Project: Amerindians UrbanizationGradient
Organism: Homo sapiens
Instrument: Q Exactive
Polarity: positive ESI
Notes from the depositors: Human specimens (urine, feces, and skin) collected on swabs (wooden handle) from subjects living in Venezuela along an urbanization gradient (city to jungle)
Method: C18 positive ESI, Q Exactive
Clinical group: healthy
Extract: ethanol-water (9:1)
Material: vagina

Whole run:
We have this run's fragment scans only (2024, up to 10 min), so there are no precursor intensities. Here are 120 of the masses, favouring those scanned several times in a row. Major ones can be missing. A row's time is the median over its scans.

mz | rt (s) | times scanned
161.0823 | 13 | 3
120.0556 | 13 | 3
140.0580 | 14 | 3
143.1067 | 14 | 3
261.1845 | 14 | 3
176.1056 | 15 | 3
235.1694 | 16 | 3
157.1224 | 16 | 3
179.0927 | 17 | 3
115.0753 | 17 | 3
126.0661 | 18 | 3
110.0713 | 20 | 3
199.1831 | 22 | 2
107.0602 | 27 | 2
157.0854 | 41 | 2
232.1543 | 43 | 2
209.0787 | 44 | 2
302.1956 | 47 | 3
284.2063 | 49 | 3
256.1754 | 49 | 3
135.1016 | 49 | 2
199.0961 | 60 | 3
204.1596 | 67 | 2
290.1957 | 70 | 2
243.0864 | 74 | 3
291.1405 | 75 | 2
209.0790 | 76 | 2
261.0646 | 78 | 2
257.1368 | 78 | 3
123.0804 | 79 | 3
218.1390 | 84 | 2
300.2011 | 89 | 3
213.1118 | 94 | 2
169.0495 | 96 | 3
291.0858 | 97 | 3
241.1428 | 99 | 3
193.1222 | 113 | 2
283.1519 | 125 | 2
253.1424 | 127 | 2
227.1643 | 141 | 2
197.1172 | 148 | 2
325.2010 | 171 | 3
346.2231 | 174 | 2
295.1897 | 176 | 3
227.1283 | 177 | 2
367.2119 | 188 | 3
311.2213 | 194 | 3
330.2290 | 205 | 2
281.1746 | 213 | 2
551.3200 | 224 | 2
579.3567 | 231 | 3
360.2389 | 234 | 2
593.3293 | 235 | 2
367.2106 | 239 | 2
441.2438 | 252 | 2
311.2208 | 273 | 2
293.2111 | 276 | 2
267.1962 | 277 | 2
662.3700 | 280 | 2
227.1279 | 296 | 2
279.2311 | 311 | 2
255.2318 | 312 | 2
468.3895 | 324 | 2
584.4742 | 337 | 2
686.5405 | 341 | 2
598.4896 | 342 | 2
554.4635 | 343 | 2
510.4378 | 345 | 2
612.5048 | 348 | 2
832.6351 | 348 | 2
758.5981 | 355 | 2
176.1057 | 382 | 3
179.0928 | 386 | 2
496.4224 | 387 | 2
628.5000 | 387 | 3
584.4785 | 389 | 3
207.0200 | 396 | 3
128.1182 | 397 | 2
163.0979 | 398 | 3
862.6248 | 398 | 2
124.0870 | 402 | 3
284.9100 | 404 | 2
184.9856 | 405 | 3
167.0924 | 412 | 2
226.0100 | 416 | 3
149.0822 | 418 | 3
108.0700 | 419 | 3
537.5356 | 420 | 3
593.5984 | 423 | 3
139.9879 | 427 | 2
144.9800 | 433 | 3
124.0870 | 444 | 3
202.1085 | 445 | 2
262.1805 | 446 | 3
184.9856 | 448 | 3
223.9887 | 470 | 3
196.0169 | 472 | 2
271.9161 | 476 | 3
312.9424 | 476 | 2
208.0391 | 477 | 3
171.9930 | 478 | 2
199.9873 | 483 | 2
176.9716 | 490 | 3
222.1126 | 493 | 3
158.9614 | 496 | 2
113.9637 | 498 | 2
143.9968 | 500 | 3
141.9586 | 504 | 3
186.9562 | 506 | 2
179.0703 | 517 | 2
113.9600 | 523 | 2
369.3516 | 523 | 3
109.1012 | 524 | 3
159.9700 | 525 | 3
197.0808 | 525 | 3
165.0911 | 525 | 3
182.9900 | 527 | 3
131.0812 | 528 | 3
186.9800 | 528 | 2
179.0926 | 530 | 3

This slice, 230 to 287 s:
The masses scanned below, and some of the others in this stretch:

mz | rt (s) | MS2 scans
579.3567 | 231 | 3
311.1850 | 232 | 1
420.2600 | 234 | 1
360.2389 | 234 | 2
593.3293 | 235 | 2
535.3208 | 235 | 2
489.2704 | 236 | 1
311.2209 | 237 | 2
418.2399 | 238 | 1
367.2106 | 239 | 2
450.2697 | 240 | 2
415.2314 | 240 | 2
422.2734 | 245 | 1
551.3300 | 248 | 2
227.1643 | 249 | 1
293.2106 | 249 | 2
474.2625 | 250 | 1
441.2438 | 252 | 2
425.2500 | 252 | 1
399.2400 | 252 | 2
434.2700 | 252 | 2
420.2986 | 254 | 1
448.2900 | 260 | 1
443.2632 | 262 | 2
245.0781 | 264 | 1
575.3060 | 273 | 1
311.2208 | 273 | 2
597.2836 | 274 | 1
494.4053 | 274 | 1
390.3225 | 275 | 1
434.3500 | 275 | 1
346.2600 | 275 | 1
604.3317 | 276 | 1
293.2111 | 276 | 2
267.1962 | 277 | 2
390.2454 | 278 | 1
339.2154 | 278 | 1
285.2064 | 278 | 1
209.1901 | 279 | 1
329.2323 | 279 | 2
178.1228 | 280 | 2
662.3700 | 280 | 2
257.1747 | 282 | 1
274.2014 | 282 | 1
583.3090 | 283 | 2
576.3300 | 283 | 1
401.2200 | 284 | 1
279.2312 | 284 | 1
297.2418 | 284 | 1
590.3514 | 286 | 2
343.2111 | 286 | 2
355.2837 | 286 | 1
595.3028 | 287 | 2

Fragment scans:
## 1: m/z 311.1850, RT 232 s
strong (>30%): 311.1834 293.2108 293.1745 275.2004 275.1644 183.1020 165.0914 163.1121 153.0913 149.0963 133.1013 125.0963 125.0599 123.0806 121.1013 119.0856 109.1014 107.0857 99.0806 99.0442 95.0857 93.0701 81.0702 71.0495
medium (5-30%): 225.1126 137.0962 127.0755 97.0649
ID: The ion is C17H27O5+. Another ion of the same compound would help confirm this.
Annotated peaks:
- m/z 311.1834 precursor
- m/z 293.1745 C17H25O4+ loss of H2O
- m/z 275.1644 C17H23O3+ loss of 2 H2O
- m/z 225.1126 C12H17O4+ loss of C5H10O
- m/z 183.1020 C10H15O3+
- m/z 165.0914 C10H13O2+
- m/z 163.1121 C11H15O+
- m/z 153.0913 C9H13O2+
- m/z 149.0963 C10H13O+
- m/z 137.0962 C9H13O+
- m/z 133.1013 C10H13+
- m/z 127.0755 C7H11O2+
- m/z 125.0599 C7H9O2+
- m/z 119.0856 C9H11+
- m/z 109.1014 C8H13+
- m/z 107.0857 C8H11+
- m/z 99.0806 C6H11O+
- m/z 99.0442 C5H7O2+
- m/z 97.0649 C6H9O+
- m/z 95.0857 C7H11+
- m/z 93.0701 C7H9+
- m/z 81.0702 C6H9+
- m/z 71.0495 C4H7O+

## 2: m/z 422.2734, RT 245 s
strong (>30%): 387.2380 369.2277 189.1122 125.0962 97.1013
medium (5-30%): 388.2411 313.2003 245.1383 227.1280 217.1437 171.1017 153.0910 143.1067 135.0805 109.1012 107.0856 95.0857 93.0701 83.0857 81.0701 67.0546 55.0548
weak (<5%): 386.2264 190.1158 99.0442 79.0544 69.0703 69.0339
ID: C20H40NO8+; most likely C20H36O8 as [M+NH4]+. No structure assigned.
Annotated peaks:
- m/z 387.2380 C20H35O7+ loss of H2O + NH3
- m/z 369.2277 C20H33O6+ loss of 2 H2O + NH3
- m/z 313.2003 C17H29O5+
- m/z 245.1383 C12H21O5+
- m/z 227.1280 C12H19O4+
- m/z 217.1437 C11H21O4+
- m/z 189.1122 C9H17O4+
- m/z 171.1017 C9H15O3+
- m/z 153.0910 C9H13O2+
- m/z 143.1067 C8H15O2+
- m/z 135.0805 C9H11O+
- m/z 109.1012 C8H13+
- m/z 107.0856 C8H11+
- m/z 97.1013 C7H13+
- m/z 95.0857 C7H11+
- m/z 93.0701 C7H9+
- m/z 83.0857 C6H11+
- m/z 81.0701 C6H9+
- m/z 79.0544 C6H7+
- m/z 69.0339 C4H5O+
- m/z 67.0546 C5H7+
- m/z 55.0548 C4H7+

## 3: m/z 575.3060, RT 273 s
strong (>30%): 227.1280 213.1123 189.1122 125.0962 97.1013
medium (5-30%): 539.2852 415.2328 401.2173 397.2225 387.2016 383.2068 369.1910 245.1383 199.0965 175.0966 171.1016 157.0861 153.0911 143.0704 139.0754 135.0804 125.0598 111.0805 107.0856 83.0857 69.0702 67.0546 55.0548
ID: Ion formula probably C28H47O12+.
Annotated peaks:
- m/z 539.2852 C28H43O10+ loss of 2 H2O
- m/z 415.2328 C21H35O8+
- m/z 401.2173 C20H33O8+
- m/z 397.2225 C21H33O7+
- m/z 387.2016 C19H31O8+
- m/z 383.2068 C20H31O7+
- m/z 369.1910 C19H29O7+
- m/z 245.1383 C12H21O5+
- m/z 227.1280 C12H19O4+
- m/z 213.1123 C11H17O4+
- m/z 199.0965 C10H15O4+
- m/z 189.1122 C9H17O4+
- m/z 175.0966 C8H15O4+
- m/z 171.1016 C9H15O3+
- m/z 157.0861 C8H13O3+
- m/z 153.0911 C9H13O2+
- m/z 143.0704 C7H11O3+
- m/z 139.0754 C8H11O2+
- m/z 135.0804 C9H11O+
- m/z 125.0598 C7H9O2+
- m/z 111.0805 C7H11O+
- m/z 107.0856 C8H11+
- m/z 97.1013 C7H13+
- m/z 83.0857 C6H11+
- m/z 69.0702 C5H9+
- m/z 67.0546 C5H7+
- m/z 55.0548 C4H7+

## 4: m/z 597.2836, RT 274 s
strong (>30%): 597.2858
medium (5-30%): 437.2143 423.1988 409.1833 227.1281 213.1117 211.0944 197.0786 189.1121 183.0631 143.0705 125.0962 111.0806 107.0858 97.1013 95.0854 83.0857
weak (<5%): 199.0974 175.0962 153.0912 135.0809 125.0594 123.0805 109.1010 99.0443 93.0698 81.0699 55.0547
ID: By mass alone: 143.0705 C7H11O3+, 135.0809 C9H11O+, 111.0806 C7H11O+, 109.1010 C8H13+, 107.0858 C8H11+, 99.0443 C5H7O2+, 97.1013 C7H13+, 95.0854 C7H11+, 93.0698 C7H9+, 83.0857 C6H11+, 81.0699 C6H9+, 55.0547 C4H7+. No formula scored well. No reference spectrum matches.

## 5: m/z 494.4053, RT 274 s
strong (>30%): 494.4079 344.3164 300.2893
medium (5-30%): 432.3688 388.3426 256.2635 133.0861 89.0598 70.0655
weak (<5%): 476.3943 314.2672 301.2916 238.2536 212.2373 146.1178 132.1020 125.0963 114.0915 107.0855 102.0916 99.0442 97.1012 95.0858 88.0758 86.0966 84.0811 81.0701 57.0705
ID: C26H56NO7+; most likely C26H55NO7 as [M+H]+. No structure assigned. This scan alone may not settle the call.
Annotated peaks:
- m/z 494.4079 precursor
- m/z 476.3943 C26H54NO6+ loss of H2O
- m/z 432.3688 C24H50NO5+ loss of C2H6O2
- m/z 388.3426 C22H46NO4+
- m/z 344.3164 C20H42NO3+
- m/z 300.2893 C18H38NO2+
- m/z 256.2635 C16H34NO+
- m/z 238.2536 C16H32N+
- m/z 212.2373 C14H30N+
- m/z 146.1178 C7H16NO2+
- m/z 132.1020 C6H14NO2+
- m/z 114.0915 C6H12NO+
- m/z 107.0855 C8H11+
- m/z 102.0916 C5H12NO+
- m/z 99.0442 C5H7O2+
- m/z 97.1012 C7H13+
- m/z 95.0858 C7H11+
- m/z 88.0758 C4H10NO+
- m/z 86.0966 C5H12N+
- m/z 84.0811 C5H10N+
- m/z 81.0701 C6H9+
- m/z 70.0655 C4H8N+
- m/z 57.0705 C4H9+

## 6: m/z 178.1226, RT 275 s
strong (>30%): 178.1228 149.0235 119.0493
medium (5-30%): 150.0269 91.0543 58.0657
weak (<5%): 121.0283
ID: C11H16NO+; most likely C11H16NO as [M]+. No structure assigned.

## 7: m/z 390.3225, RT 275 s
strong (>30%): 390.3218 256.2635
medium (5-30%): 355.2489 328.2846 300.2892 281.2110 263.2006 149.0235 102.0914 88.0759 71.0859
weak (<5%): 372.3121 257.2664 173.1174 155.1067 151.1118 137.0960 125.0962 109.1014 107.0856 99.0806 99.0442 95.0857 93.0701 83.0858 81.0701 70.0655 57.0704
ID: Ion formula probably C21H44NO5+.
Annotated peaks:
- m/z 390.3218 precursor
- m/z 372.3121 C21H42NO4+ loss of H2O
- m/z 328.2846 C19H38NO3+ loss of C2H6O2
- m/z 300.2892 C18H38NO2+ loss of C3H6O3
- m/z 256.2635 C16H34NO+
- m/z 155.1067 C9H15O2+
- m/z 151.1118 C10H15O+
- m/z 137.0960 C9H13O+
- m/z 109.1014 C8H13+
- m/z 107.0856 C8H11+
- m/z 102.0914 C5H12NO+
- m/z 99.0806 C6H11O+
- m/z 99.0442 C5H7O2+
- m/z 95.0857 C7H11+
- m/z 93.0701 C7H9+
- m/z 88.0759 C4H10NO+
- m/z 83.0858 C6H11+
- m/z 81.0701 C6H9+
- m/z 71.0859 C5H11+
- m/z 70.0655 C4H8N+
- m/z 57.0704 C4H9+

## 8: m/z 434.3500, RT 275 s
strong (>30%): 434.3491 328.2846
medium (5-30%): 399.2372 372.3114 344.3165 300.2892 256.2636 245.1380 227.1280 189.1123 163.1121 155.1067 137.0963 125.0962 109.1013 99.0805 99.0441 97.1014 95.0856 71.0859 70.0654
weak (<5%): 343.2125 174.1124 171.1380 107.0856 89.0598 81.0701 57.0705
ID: By mass alone: 163.1121 C11H15O+, 155.1067 C9H15O2+, 137.0963 C9H13O+, 109.1013 C8H13+, 107.0856 C8H11+, 99.0805 C6H11O+, 99.0441 C5H7O2+, 97.1014 C7H13+, 95.0856 C7H11+, 89.0598 C4H9O2+, 81.0701 C6H9+, 71.0859 C5H11+, 70.0654 C4H8N+, 57.0705 C4H9+. No formula scored well. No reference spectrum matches.

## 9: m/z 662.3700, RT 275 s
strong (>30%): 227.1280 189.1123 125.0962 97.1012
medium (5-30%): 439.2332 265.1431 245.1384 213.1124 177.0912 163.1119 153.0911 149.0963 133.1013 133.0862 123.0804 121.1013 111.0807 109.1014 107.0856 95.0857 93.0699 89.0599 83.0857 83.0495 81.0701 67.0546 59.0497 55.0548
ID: By mass alone: 163.1119 C11H15O+, 149.0963 C10H13O+, 133.1013 C10H13+, 133.0862 C6H13O3+, 111.0807 C7H11O+, 109.1014 C8H13+, 107.0856 C8H11+, 97.1012 C7H13+, 95.0857 C7H11+, 93.0699 C7H9+, 89.0599 C4H9O2+, 83.0857 C6H11+, 83.0495 C5H7O+, 81.0701 C6H9+, 67.0546 C5H7+, 59.0497 C3H7O+, 55.0548 C4H7+. Ranked ion formulas (unconfirmed): C39H52NO8+ 0.19. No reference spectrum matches.

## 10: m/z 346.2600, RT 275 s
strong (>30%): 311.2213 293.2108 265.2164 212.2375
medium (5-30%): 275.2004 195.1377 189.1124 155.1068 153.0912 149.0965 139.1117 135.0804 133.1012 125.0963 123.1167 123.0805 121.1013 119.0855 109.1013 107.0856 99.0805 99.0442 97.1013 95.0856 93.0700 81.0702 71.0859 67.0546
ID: Ion formula probably C18H36NO5+. This scan alone may not settle the call.
Annotated peaks:
- m/z 311.2213 C18H31O4+ loss of H2O + NH3
- m/z 293.2108 C18H29O3+ loss of 2 H2O + NH3
- m/z 275.2004 C18H27O2+
- m/z 265.2164 C17H29O2+
- m/z 212.2375 C14H30N+
- m/z 189.1124 C9H17O4+
- m/z 155.1068 C9H15O2+
- m/z 153.0912 C9H13O2+
- m/z 149.0965 C10H13O+
- m/z 139.1117 C9H15O+
- m/z 135.0804 C9H11O+
- m/z 133.1012 C10H13+
- m/z 123.1167 C9H15+
- m/z 119.0855 C9H11+
- m/z 109.1013 C8H13+
- m/z 107.0856 C8H11+
- m/z 99.0805 C6H11O+
- m/z 99.0442 C5H7O2+
- m/z 97.1013 C7H13+
- m/z 95.0856 C7H11+
- m/z 93.0700 C7H9+
- m/z 81.0702 C6H9+
- m/z 71.0859 C5H11+
- m/z 67.0546 C5H7+

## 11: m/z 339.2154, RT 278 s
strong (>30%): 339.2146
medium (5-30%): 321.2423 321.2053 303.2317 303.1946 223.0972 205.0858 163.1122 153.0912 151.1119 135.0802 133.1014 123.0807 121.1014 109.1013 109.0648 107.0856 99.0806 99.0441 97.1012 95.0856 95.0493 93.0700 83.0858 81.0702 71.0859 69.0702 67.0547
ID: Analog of FA 18:3;O; mass difference +43.9898, +CO2. Ion C19H31O5+, neutral C19H30O5. Treat the relationship as a lead only.
Annotated peaks:
- m/z 339.2146 precursor
- m/z 321.2053 C19H29O4+ loss of H2O
- m/z 163.1122 C11H15O+
- m/z 153.0912 C9H13O2+
- m/z 151.1119 C10H15O+
- m/z 133.1014 C10H13+
- m/z 109.1013 C8H13+
- m/z 107.0856 C8H11+
- m/z 99.0806 C6H11O+
- m/z 99.0441 C5H7O2+
- m/z 97.1012 C7H13+
- m/z 95.0856 C7H11+
- m/z 95.0493 C6H7O+
- m/z 93.0700 C7H9+
- m/z 83.0858 C6H11+
- m/z 81.0702 C6H9+
- m/z 71.0859 C5H11+
- m/z 69.0702 C5H9+
- m/z 67.0547 C5H7+

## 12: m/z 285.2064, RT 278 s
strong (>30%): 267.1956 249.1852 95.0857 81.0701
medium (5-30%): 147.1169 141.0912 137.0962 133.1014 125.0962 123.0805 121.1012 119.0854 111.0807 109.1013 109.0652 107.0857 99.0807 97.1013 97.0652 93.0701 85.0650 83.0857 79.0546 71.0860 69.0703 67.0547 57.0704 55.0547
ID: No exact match. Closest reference: FA 18:2;O3 ([M+H-H2O]+ 311.2217), shifted by -26.0157 (-C2H2). Ion formula C16H29O4+. The formula is firmer than the structure.
Annotated peaks:
- m/z 267.1956 C16H27O3+ loss of H2O
- m/z 249.1852 C16H25O2+ loss of 2 H2O
- m/z 147.1169 C11H15+
- m/z 137.0962 C9H13O+
- m/z 133.1014 C10H13+
- m/z 119.0854 C9H11+
- m/z 111.0807 C7H11O+
- m/z 109.1013 C8H13+
- m/z 109.0652 C7H9O+
- m/z 107.0857 C8H11+
- m/z 99.0807 C6H11O+
- m/z 97.1013 C7H13+
- m/z 97.0652 C6H9O+
- m/z 95.0857 C7H11+
- m/z 93.0701 C7H9+
- m/z 85.0650 C5H9O+
- m/z 83.0857 C6H11+
- m/z 81.0701 C6H9+
- m/z 79.0546 C6H7+
- m/z 71.0860 C5H11+
- m/z 69.0703 C5H9+
- m/z 67.0547 C5H7+
- m/z 57.0704 C4H9+
- m/z 55.0547 C4H7+

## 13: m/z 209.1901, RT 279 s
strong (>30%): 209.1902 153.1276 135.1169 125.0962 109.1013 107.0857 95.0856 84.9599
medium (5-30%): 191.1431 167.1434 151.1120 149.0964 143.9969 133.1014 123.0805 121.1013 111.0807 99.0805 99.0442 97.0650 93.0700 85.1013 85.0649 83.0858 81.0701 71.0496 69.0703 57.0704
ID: The ion is C14H25O+.
Annotated peaks:
- m/z 209.1902 precursor
- m/z 167.1434 C11H19O+ loss of C3H6
- m/z 153.1276 C10H17O+ loss of C4H8
- m/z 151.1120 C10H15O+ loss of C4H10
- m/z 135.1169 C10H15+ loss of C4H10O
- m/z 111.0807 C7H11O+ loss of C7H14
- m/z 109.1013 C8H13+
- m/z 107.0857 C8H11+
- m/z 99.0805 C6H11O+
- m/z 97.0650 C6H9O+
- m/z 95.0856 C7H11+
- m/z 93.0700 C7H9+
- m/z 85.1013 C6H13+
- m/z 85.0649 C5H9O+
- m/z 83.0858 C6H11+
- m/z 81.0701 C6H9+
- m/z 71.0496 C4H7O+
- m/z 69.0703 C5H9+
- m/z 57.0704 C4H9+

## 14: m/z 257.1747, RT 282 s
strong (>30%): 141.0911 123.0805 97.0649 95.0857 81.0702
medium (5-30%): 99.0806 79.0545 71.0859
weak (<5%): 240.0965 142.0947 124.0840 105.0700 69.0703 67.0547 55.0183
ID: The ion is C14H25O4+.
Annotated peaks:
- m/z 141.0911 C8H13O2+
- m/z 99.0806 C6H11O+
- m/z 97.0649 C6H9O+
- m/z 95.0857 C7H11+
- m/z 81.0702 C6H9+
- m/z 79.0545 C6H7+
- m/z 71.0859 C5H11+
- m/z 67.0547 C5H7+

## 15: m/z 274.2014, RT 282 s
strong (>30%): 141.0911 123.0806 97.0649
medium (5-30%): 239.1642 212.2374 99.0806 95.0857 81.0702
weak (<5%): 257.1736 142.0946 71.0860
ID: The ion is C14H28NO4+.
Annotated peaks:
- m/z 239.1642 C14H23O3+ loss of H2O + NH3
- m/z 141.0911 C8H13O2+
- m/z 99.0806 C6H11O+
- m/z 97.0649 C6H9O+
- m/z 95.0857 C7H11+
- m/z 81.0702 C6H9+
- m/z 71.0860 C5H11+

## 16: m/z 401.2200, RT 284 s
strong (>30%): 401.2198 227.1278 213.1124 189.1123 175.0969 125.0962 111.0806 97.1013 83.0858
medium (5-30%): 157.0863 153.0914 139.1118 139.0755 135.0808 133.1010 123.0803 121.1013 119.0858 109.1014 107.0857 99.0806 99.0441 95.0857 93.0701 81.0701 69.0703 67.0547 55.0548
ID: By mass alone: 157.0863 C8H13O3+, 139.1118 C9H15O+, 135.0808 C9H11O+, 133.1010 C10H13+, 119.0858 C9H11+, 111.0806 C7H11O+, 109.1014 C8H13+, 107.0857 C8H11+, 99.0806 C6H11O+, 99.0441 C5H7O2+, 97.1013 C7H13+, 95.0857 C7H11+, 93.0701 C7H9+, 83.0858 C6H11+, 81.0701 C6H9+, 69.0703 C5H9+, 67.0547 C5H7+, 55.0548 C4H7+. No formula scored well. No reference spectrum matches.

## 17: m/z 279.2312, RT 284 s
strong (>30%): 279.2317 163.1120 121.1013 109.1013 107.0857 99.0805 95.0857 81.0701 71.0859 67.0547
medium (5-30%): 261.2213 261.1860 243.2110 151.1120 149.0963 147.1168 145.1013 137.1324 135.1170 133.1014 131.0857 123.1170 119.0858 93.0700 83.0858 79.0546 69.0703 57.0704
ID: The ion is C18H31O2+. Likely class: Fatty Acyls.
Annotated peaks:
- m/z 279.2317 precursor
- m/z 261.2213 C18H29O+ loss of H2O
- m/z 243.2110 C18H27+ loss of 2 H2O
- m/z 163.1120 C11H15O+
- m/z 151.1120 C10H15O+
- m/z 149.0963 C10H13O+
- m/z 147.1168 C11H15+
- m/z 145.1013 C11H13+
- m/z 137.1324 C10H17+
- m/z 135.1170 C10H15+
- m/z 133.1014 C10H13+
- m/z 131.0857 C10H11+
- m/z 123.1170 C9H15+
- m/z 119.0858 C9H11+
- m/z 109.1013 C8H13+
- m/z 107.0857 C8H11+
- m/z 99.0805 C6H11O+
- m/z 95.0857 C7H11+
- m/z 93.0700 C7H9+
- m/z 83.0858 C6H11+
- m/z 81.0701 C6H9+
- m/z 79.0546 C6H7+
- m/z 71.0859 C5H11+
- m/z 69.0703 C5H9+
- m/z 67.0547 C5H7+
- m/z 57.0704 C4H9+

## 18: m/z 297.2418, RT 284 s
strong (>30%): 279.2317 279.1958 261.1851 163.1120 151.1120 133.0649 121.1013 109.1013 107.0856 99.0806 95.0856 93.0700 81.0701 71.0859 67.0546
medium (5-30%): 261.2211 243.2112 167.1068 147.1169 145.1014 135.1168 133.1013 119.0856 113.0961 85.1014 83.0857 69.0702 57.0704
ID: The ion is C18H33O3+.
Annotated peaks:
- m/z 279.2317 C18H31O2+ loss of H2O
- m/z 261.2211 C18H29O+ loss of 2 H2O
- m/z 243.2112 C18H27+ loss of 3 H2O
- m/z 167.1068 C10H15O2+
- m/z 163.1120 C11H15O+
- m/z 151.1120 C10H15O+
- m/z 147.1169 C11H15+
- m/z 145.1014 C11H13+
- m/z 135.1168 C10H15+
- m/z 133.1013 C10H13+
- m/z 133.0649 C9H9O+
- m/z 119.0856 C9H11+
- m/z 113.0961 C7H13O+
- m/z 109.1013 C8H13+
- m/z 107.0856 C8H11+
- m/z 99.0806 C6H11O+
- m/z 95.0856 C7H11+
- m/z 93.0700 C7H9+
- m/z 85.1014 C6H13+
- m/z 83.0857 C6H11+
- m/z 81.0701 C6H9+
- m/z 71.0859 C5H11+
- m/z 69.0702 C5H9+
- m/z 67.0546 C5H7+
- m/z 57.0704 C4H9+

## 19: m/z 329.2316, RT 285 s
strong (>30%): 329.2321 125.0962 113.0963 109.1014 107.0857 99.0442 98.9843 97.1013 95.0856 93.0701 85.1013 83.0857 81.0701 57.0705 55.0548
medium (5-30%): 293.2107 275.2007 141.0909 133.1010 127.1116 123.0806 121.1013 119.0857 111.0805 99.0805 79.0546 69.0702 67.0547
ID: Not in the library, but it fragments like FA 18:2;O offset by +31.9898 = +O2. Formula C18H32O5, [M+H]+. The scaffold is a hypothesis.
Annotated peaks:
- m/z 329.2321 precursor
- m/z 293.2107 C18H29O3+ loss of 2 H2O
- m/z 275.2007 C18H27O2+ loss of 3 H2O
- m/z 141.0909 C8H13O2+
- m/z 133.1010 C10H13+
- m/z 119.0857 C9H11+
- m/z 111.0805 C7H11O+
- m/z 109.1014 C8H13+
- m/z 107.0857 C8H11+
- m/z 99.0805 C6H11O+
- m/z 99.0442 C5H7O2+
- m/z 97.1013 C7H13+
- m/z 95.0856 C7H11+
- m/z 93.0701 C7H9+
- m/z 85.1013 C6H13+
- m/z 83.0857 C6H11+
- m/z 81.0701 C6H9+
- m/z 79.0546 C6H7+
- m/z 69.0702 C5H9+
- m/z 67.0547 C5H7+
- m/z 57.0705 C4H9+
- m/z 55.0548 C4H7+

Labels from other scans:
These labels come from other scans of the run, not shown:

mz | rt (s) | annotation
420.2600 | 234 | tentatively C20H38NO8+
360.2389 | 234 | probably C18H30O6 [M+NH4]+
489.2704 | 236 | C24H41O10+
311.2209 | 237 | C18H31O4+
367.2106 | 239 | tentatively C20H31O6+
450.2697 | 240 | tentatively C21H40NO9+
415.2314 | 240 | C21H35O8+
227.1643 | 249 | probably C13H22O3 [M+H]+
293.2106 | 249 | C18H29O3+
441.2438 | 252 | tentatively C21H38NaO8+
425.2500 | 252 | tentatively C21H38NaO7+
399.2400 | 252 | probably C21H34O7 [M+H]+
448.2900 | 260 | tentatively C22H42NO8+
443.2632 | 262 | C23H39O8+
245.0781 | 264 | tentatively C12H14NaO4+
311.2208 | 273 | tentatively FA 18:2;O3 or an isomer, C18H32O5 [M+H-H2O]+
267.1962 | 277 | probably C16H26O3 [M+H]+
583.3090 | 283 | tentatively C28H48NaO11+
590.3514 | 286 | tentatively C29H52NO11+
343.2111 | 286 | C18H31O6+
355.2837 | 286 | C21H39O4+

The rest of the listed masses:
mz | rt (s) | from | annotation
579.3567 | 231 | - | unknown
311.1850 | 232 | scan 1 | probably C17H27O5+
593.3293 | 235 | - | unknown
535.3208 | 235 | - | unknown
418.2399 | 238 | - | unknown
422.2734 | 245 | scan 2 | probably C20H36O8 [M+NH4]+
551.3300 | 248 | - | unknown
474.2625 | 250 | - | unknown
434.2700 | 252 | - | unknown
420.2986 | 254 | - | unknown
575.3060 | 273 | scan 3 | tentatively C28H47O12+
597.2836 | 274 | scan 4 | unknown
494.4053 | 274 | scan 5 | probably C26H55NO7 [M+H]+
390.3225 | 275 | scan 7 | tentatively C21H44NO5+
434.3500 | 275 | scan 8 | unknown
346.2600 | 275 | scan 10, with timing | probably [M+NH4]+ of the molecule that gives 329.2323 (C18H32O5)
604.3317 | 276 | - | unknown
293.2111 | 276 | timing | probably [M+H-2H2O]+ of the molecule that gives 311.2208 (tentatively FA 18:2;O3 or an isomer)
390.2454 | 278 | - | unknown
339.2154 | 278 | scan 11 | C19H31O5+
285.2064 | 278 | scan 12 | C16H29O4+
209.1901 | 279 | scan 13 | C14H25O+
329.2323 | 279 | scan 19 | probably C18H32O5 [M+H]+
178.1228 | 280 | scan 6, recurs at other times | probably C11H16NO [M]+ (perhaps background, or a peak's tail)
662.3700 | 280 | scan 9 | unknown
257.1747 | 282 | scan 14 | C14H25O4+
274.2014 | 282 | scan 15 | C14H28NO4+
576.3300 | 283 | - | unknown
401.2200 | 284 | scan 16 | unknown
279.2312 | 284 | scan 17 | C18H31O2+
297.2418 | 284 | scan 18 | C18H33O3+
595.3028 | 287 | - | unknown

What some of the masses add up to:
- At 273 s, 2 masses probably come from one molecule, tentatively FA 18:2;O3 or an isomer (C18H32O5): 311.2208 [M+H-H2O]+ and 293.2111 [M+H-2H2O]+.
- At 279 s, 2 masses probably come from one molecule, C18H32O5: 329.2323 [M+H]+ and 346.2600 [M+NH4]+.